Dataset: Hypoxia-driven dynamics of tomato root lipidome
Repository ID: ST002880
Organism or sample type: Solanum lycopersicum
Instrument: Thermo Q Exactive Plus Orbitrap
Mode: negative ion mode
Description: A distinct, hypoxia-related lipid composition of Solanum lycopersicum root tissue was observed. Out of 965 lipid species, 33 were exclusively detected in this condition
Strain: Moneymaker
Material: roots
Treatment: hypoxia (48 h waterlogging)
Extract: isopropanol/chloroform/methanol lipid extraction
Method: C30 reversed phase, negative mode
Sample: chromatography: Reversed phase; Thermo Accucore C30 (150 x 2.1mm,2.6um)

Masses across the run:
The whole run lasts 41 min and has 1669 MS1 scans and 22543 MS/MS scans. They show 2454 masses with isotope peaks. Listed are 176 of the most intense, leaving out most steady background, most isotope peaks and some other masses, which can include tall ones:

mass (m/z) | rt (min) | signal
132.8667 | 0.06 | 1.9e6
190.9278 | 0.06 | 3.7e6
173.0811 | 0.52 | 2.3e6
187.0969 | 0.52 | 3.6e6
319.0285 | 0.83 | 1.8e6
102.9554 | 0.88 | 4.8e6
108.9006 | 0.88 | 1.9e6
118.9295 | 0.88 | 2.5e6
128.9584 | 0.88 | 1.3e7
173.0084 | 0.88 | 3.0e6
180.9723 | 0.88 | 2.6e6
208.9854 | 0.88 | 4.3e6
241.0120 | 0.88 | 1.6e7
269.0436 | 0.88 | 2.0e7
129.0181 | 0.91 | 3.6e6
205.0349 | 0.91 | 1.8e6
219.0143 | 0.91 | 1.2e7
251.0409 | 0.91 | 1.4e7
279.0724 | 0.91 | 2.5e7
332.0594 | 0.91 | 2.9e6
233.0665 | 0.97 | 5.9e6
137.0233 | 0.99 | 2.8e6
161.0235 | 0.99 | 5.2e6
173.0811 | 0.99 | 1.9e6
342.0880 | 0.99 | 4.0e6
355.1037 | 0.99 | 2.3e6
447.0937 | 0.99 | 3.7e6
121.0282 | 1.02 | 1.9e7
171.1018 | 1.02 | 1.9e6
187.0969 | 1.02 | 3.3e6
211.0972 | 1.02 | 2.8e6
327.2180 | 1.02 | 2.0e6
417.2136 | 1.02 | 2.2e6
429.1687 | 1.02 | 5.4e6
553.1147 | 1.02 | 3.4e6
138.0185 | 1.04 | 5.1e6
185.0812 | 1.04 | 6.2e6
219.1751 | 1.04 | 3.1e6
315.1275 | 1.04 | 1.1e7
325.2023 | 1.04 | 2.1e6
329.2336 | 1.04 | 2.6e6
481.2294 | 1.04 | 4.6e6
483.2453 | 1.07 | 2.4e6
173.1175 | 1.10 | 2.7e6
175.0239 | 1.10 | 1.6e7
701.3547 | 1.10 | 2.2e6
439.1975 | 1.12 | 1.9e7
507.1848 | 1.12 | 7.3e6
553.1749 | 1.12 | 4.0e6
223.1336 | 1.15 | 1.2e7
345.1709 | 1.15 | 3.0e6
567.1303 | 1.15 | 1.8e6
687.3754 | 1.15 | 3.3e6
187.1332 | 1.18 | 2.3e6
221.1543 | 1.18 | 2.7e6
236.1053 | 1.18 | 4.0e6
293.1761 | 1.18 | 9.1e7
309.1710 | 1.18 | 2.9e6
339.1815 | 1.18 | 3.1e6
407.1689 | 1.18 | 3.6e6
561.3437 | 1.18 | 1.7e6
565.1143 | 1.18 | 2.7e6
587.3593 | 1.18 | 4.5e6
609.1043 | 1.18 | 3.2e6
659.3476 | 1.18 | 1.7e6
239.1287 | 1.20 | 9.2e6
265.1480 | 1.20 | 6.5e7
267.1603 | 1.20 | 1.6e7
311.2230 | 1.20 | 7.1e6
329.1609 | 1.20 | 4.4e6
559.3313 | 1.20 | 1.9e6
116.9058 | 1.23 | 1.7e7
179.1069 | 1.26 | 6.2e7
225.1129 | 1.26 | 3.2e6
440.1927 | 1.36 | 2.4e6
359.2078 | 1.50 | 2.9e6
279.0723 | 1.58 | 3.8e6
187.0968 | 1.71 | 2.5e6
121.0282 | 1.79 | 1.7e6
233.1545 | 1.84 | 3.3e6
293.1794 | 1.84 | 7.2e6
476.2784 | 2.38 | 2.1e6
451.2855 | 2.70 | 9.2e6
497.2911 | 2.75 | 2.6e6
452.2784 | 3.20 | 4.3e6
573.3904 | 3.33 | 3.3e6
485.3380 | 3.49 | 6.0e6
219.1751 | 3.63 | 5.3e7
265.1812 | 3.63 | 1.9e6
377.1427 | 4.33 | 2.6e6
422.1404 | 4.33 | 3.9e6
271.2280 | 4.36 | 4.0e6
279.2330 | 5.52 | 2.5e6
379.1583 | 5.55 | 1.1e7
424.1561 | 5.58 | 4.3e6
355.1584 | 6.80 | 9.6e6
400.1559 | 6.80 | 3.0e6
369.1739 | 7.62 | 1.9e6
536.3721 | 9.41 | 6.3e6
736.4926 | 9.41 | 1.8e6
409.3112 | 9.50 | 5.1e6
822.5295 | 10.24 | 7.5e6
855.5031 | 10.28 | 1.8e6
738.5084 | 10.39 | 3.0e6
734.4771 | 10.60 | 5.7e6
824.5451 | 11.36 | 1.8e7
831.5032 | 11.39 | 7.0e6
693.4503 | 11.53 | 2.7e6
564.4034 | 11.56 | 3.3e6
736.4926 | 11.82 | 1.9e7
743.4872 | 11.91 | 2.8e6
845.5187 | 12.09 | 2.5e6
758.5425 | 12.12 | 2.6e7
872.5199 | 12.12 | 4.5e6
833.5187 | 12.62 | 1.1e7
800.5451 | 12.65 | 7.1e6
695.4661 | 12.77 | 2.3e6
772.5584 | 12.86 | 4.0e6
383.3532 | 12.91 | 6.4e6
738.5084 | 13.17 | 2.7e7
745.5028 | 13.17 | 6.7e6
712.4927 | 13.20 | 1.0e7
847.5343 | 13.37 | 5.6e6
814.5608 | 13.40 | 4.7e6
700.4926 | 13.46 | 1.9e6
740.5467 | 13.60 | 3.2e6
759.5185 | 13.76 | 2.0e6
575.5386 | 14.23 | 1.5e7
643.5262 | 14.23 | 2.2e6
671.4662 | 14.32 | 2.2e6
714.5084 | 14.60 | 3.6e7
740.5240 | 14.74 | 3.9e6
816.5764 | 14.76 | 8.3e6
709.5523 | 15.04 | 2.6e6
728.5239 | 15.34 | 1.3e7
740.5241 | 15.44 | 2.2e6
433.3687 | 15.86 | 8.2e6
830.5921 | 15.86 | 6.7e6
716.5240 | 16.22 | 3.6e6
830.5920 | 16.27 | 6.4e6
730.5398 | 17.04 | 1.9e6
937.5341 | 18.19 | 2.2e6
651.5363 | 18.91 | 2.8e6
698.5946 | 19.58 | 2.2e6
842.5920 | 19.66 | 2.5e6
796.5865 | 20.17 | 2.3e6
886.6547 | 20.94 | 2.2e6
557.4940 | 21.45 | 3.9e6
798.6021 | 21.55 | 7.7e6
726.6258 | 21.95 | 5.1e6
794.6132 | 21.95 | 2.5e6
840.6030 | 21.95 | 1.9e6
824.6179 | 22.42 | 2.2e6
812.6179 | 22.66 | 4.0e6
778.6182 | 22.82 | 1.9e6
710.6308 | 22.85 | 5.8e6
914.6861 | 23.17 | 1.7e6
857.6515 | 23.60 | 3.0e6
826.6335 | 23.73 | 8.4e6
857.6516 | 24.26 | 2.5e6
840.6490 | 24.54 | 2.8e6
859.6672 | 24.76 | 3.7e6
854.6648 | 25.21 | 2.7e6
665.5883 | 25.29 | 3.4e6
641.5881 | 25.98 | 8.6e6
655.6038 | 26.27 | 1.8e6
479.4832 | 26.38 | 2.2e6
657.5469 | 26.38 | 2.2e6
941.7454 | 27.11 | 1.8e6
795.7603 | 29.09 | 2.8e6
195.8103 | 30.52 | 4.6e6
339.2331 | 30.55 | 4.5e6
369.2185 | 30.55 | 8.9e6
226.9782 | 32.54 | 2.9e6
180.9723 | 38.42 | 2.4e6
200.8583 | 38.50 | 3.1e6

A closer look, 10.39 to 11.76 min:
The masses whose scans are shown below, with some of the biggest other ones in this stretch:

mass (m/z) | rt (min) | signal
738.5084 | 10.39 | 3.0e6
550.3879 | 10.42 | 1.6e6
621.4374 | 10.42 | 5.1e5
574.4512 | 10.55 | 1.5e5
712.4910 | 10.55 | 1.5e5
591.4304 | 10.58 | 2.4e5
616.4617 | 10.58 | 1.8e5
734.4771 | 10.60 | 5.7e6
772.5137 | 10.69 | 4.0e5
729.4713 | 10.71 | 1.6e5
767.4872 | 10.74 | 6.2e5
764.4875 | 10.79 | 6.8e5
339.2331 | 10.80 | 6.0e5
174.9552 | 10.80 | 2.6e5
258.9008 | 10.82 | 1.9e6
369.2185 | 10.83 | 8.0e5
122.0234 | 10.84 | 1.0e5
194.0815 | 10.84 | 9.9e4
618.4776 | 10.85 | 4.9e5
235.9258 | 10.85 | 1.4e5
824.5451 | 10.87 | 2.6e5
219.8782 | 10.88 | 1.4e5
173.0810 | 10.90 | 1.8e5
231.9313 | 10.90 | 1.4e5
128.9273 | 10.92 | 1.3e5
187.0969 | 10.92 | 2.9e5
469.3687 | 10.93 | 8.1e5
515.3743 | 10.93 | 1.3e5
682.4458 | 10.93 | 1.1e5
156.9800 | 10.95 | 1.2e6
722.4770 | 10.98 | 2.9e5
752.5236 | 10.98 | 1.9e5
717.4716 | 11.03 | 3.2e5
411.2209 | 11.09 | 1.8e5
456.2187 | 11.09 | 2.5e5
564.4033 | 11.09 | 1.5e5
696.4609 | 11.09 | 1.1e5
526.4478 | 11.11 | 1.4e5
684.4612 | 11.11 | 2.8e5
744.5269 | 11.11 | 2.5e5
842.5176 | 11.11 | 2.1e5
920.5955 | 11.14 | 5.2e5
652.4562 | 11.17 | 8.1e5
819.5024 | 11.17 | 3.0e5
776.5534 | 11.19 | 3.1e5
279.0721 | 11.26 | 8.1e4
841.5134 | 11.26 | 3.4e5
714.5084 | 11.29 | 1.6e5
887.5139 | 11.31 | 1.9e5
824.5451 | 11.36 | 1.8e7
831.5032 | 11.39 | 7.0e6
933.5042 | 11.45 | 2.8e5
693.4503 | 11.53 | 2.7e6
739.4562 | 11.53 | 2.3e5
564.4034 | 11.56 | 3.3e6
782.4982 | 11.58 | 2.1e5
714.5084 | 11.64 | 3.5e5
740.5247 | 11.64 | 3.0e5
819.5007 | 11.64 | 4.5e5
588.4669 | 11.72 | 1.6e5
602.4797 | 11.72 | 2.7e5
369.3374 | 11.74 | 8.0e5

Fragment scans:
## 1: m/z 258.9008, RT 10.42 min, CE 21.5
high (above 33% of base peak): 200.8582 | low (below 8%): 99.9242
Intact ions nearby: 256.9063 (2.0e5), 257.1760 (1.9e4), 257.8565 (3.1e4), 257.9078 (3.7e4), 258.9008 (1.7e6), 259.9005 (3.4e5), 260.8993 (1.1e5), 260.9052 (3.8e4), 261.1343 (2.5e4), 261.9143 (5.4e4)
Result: Likely inorganic or metal-containing ion. A better scan would help confirm this.

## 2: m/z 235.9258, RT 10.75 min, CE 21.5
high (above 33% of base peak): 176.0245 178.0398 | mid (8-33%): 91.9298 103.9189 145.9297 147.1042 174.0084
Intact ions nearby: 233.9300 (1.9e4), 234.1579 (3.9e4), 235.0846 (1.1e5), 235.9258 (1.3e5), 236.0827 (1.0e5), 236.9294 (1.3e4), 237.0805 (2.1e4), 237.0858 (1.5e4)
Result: Likely inorganic or metal-containing ion. A better scan would help confirm this.

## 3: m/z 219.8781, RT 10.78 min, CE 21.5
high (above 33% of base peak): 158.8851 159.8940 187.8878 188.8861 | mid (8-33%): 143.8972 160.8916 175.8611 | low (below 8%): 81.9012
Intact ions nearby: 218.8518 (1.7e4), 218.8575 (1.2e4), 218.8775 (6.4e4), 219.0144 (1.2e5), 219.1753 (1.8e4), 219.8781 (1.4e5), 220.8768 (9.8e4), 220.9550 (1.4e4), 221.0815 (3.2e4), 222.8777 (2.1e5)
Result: Likely inorganic or metal-containing ion.

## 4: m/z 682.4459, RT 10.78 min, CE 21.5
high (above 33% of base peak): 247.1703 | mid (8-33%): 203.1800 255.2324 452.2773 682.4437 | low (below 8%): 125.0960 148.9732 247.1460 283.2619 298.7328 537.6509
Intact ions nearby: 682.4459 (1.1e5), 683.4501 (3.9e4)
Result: Likely formula C37H66NO8P ([M-H]-, ion C37H65NO8P-). Likely class: Glycerophospholipids.
Fragment ions: 682.4437: C37H65NO8P- (precursor) | 452.2773: C21H43NO7P- | 255.2324: C16H31O2- | 247.1703: C16H23O2- | 247.1460: C12H24O3P- | 203.1800: C15H23-

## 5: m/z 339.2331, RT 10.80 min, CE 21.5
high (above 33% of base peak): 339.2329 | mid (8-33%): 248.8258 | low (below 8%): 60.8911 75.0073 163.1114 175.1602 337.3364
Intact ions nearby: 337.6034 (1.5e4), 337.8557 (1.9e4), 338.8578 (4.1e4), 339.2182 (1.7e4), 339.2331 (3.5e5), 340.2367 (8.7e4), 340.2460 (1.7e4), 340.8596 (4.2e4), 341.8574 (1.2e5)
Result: The ion is C23H31O2-.

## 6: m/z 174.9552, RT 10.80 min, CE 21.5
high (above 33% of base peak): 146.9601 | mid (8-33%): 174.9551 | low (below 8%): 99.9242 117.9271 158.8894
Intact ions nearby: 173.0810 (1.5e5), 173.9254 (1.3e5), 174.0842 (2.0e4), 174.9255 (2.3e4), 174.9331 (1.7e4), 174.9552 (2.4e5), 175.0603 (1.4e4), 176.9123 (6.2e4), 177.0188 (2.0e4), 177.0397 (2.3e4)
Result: Likely inorganic or metal-containing ion.

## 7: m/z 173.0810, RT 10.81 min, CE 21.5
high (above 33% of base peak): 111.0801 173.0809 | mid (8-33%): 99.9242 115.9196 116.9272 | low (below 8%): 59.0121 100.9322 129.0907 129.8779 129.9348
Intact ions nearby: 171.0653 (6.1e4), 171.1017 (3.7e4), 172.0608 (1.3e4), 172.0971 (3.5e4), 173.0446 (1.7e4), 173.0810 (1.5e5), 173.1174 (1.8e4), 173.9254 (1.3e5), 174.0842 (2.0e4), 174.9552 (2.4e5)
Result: Likely inorganic or metal-containing ion. A better scan would help confirm this.

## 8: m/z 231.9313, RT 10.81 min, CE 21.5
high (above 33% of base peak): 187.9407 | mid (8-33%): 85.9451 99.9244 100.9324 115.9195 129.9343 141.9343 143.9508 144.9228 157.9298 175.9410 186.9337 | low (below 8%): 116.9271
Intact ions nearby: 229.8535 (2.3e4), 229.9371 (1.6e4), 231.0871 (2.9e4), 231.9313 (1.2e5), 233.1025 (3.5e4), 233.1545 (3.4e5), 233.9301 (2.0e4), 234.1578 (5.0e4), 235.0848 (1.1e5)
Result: Likely inorganic or metal-containing ion.

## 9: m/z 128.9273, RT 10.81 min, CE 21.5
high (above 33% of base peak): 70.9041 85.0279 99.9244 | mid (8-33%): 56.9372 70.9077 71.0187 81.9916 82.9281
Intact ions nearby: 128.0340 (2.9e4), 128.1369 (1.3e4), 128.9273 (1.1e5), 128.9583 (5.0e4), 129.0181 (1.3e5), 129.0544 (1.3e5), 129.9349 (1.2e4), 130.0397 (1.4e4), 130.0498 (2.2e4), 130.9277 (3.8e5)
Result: Likely inorganic or metal-containing ion. The spectrum may be mixed.

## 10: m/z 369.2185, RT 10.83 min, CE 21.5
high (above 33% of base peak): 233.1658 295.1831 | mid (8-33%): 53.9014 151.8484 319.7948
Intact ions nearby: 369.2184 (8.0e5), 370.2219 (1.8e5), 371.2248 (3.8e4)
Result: Ion formula probably C22H29N2O3-. A better scan would help confirm this.

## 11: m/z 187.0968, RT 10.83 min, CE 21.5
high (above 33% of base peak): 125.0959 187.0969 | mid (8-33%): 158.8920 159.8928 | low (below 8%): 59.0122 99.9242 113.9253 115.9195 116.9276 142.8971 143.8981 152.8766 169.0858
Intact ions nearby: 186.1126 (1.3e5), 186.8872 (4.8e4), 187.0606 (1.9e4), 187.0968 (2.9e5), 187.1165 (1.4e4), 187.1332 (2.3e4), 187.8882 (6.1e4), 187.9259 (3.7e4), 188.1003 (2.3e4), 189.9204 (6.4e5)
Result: Likely inorganic or metal-containing ion. A better scan would help confirm this.

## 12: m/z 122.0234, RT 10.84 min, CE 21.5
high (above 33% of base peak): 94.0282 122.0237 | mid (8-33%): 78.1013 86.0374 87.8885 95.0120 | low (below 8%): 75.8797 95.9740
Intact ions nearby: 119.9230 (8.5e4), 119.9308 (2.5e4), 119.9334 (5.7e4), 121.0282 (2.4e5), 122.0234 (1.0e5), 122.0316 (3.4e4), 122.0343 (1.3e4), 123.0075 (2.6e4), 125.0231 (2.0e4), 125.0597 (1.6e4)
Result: Neutral losses: HCN to 95.0120, CO to 94.0282.

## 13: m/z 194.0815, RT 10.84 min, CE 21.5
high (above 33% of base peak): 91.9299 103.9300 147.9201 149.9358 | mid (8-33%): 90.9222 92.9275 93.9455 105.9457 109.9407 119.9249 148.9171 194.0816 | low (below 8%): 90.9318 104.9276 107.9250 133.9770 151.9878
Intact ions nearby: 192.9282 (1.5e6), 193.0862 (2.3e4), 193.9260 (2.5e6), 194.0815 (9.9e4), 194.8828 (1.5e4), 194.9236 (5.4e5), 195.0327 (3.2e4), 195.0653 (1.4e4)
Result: Likely inorganic or metal-containing ion. The spectrum may be mixed.

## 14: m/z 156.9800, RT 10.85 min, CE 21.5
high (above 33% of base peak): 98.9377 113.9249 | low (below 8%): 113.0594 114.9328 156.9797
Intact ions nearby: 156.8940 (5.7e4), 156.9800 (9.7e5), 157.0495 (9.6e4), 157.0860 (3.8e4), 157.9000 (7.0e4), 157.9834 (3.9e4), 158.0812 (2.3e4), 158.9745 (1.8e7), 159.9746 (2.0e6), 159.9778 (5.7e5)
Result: Likely inorganic or metal-containing ion.

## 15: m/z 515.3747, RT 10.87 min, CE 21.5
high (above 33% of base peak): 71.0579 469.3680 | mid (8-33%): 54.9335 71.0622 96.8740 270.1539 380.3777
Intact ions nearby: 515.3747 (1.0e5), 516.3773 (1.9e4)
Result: Ion formula probably C32H51O5-. Some main peaks are unassigned, so the spectrum may be mixed.

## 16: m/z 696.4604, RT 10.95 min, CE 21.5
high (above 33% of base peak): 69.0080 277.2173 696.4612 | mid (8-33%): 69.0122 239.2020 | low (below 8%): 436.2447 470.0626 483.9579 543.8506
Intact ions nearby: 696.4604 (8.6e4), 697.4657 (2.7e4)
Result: Ion formula probably C38H67NO8P-.
Fragment ions: 696.4612: C38H67NO8P- (precursor) | 277.2173: C18H29O2- | 239.2020: C15H27O2-

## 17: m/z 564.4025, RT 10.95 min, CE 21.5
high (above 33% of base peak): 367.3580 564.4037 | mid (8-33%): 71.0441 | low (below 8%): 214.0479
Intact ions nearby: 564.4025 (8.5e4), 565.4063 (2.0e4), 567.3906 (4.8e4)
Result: LPE 24:0, C29H60NO7P, [M-H]-; lysophosphatidylethanolamine by its class-specific fragments.
Fragment ions: 564.4037: C29H59NO7P- (precursor) | 367.3580: C24H47O2-

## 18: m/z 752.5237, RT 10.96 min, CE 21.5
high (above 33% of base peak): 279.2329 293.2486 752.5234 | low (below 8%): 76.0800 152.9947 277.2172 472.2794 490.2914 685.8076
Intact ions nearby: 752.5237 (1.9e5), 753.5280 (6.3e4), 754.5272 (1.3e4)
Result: Likely formula C42H76NO8P ([M-H]-, ion C42H75NO8P-). Likely class: Glycerophospholipids.
Fragment ions: 752.5234: C42H75NO8P- (precursor) | 293.2486: C19H33O2- | 279.2329: C18H31O2- | 277.2172: C18H29O2-

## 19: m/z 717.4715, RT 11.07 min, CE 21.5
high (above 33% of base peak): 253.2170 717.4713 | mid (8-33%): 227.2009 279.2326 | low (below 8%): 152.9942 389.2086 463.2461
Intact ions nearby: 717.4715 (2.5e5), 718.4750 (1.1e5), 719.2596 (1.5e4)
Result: The ion is C38H70O10P-. Likely class: Glycerophospholipids.
Fragment ions: 717.4713: C38H70O10P- (precursor) | 463.2461: C22H40O8P- | 389.2086: C19H34O6P- | 279.2326: C18H31O2- | 253.2170: C16H29O2- | 227.2009: C14H27O2-

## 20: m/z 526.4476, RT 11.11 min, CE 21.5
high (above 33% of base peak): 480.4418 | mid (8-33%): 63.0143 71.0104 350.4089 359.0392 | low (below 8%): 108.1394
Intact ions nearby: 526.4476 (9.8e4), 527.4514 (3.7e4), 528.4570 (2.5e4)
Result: The ion is C31H60NO5-.
Fragment ions: 480.4418: C30H58NO3- loss of CH2O2

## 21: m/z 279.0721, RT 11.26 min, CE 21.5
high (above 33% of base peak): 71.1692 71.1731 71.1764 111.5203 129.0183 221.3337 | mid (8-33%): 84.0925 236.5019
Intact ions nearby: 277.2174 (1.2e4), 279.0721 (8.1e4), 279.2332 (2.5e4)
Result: Ion formula probably C10H15O9-. A better scan would help confirm this.

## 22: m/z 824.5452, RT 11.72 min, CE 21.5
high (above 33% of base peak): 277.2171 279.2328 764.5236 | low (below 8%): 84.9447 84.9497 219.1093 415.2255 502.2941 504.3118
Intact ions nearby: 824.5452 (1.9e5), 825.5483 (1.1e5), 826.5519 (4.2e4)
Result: PC 18:2_18:3, C44H78NO8P, [M+HCOO]-; phosphatidylcholine by its class-specific fragments. Double-bond positions are not determined.
Fragment ions: 764.5236: C43H75NO8P- loss of C2H4O2 | 279.2328: C18H31O2- | 277.2171: C18H29O2-

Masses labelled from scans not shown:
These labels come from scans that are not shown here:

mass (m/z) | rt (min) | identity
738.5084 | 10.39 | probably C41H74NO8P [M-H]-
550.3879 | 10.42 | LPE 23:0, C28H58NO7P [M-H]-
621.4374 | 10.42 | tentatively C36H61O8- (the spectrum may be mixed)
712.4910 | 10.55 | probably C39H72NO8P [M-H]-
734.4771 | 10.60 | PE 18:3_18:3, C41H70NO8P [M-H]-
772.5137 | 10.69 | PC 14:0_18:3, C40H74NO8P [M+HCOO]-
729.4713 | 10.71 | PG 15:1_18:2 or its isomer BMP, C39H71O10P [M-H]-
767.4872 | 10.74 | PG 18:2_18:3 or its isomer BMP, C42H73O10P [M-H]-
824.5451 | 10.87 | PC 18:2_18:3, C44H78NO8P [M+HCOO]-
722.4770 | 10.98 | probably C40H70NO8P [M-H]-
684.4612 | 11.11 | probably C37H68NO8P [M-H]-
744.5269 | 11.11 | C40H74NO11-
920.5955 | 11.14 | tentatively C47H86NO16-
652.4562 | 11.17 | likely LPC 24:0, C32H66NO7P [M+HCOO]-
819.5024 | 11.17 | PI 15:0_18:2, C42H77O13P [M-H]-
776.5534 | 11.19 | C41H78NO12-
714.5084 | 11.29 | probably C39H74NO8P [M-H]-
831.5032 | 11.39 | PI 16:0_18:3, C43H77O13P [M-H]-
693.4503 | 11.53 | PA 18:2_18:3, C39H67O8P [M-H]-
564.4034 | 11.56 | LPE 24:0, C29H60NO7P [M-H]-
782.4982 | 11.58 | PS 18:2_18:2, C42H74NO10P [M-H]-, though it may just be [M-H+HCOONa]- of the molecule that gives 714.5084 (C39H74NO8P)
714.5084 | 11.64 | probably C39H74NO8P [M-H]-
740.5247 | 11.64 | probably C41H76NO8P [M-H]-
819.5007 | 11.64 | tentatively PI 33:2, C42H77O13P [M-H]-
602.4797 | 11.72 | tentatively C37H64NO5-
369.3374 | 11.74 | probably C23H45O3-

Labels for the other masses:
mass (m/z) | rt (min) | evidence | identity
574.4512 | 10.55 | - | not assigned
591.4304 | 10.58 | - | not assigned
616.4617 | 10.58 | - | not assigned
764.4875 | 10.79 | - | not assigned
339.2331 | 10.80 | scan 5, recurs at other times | probably C23H31O2- (perhaps background, or a peak's tail)
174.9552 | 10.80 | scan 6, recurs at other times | probably an inorganic or metal-containing ion (perhaps background, or a peak's tail)
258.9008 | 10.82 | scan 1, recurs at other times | probably an inorganic or metal-containing ion (perhaps background, or a peak's tail)
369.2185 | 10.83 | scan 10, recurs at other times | tentatively C22H29N2O3- (perhaps background, or a peak's tail)
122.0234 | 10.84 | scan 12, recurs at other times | not assigned (perhaps background, or a peak's tail)
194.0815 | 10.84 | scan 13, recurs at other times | probably an inorganic or metal-containing ion (perhaps background, or a peak's tail)
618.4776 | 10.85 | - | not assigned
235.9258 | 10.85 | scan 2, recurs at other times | probably an inorganic or metal-containing ion (perhaps background, or a peak's tail)
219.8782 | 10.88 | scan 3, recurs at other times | probably an inorganic or metal-containing ion (perhaps background, or a peak's tail)
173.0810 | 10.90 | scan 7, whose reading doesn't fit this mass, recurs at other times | not assigned (perhaps background, or a peak's tail)
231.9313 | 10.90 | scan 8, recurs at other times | probably an inorganic or metal-containing ion (perhaps background, or a peak's tail)
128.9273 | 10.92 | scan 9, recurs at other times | probably an inorganic or metal-containing ion (perhaps background, or a peak's tail)
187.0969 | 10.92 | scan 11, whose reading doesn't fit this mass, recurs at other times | not assigned (perhaps background, or a peak's tail)
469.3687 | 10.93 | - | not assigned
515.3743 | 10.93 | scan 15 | tentatively C32H51O5- (the spectrum may be mixed)
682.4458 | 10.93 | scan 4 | probably C37H66NO8P [M-H]-
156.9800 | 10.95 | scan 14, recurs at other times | probably an inorganic or metal-containing ion (perhaps background, or a peak's tail)
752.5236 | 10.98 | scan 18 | probably C42H76NO8P [M-H]-
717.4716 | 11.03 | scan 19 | C38H70O10P-
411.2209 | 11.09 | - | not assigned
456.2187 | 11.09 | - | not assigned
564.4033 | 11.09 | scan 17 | LPE 24:0, C29H60NO7P [M-H]-
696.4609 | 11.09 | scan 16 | tentatively C38H67NO8P-
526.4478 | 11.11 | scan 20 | C31H60NO5-
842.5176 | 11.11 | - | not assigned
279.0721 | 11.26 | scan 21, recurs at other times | tentatively C10H15O9- (perhaps background, or a peak's tail)
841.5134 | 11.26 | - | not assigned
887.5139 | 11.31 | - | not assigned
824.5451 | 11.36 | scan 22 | PC 18:2_18:3, C44H78NO8P [M+HCOO]-
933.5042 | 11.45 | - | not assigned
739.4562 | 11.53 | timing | probably [M+HCOO]- of the molecule that gives 693.4503 (PA 18:2_18:3)
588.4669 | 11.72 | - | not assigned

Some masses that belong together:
- At 11.53 min, 2 masses probably come from one molecule, PA 18:2_18:3 (C39H67O8P): 693.4503 [M-H]- and 739.4562 [M+HCOO]-.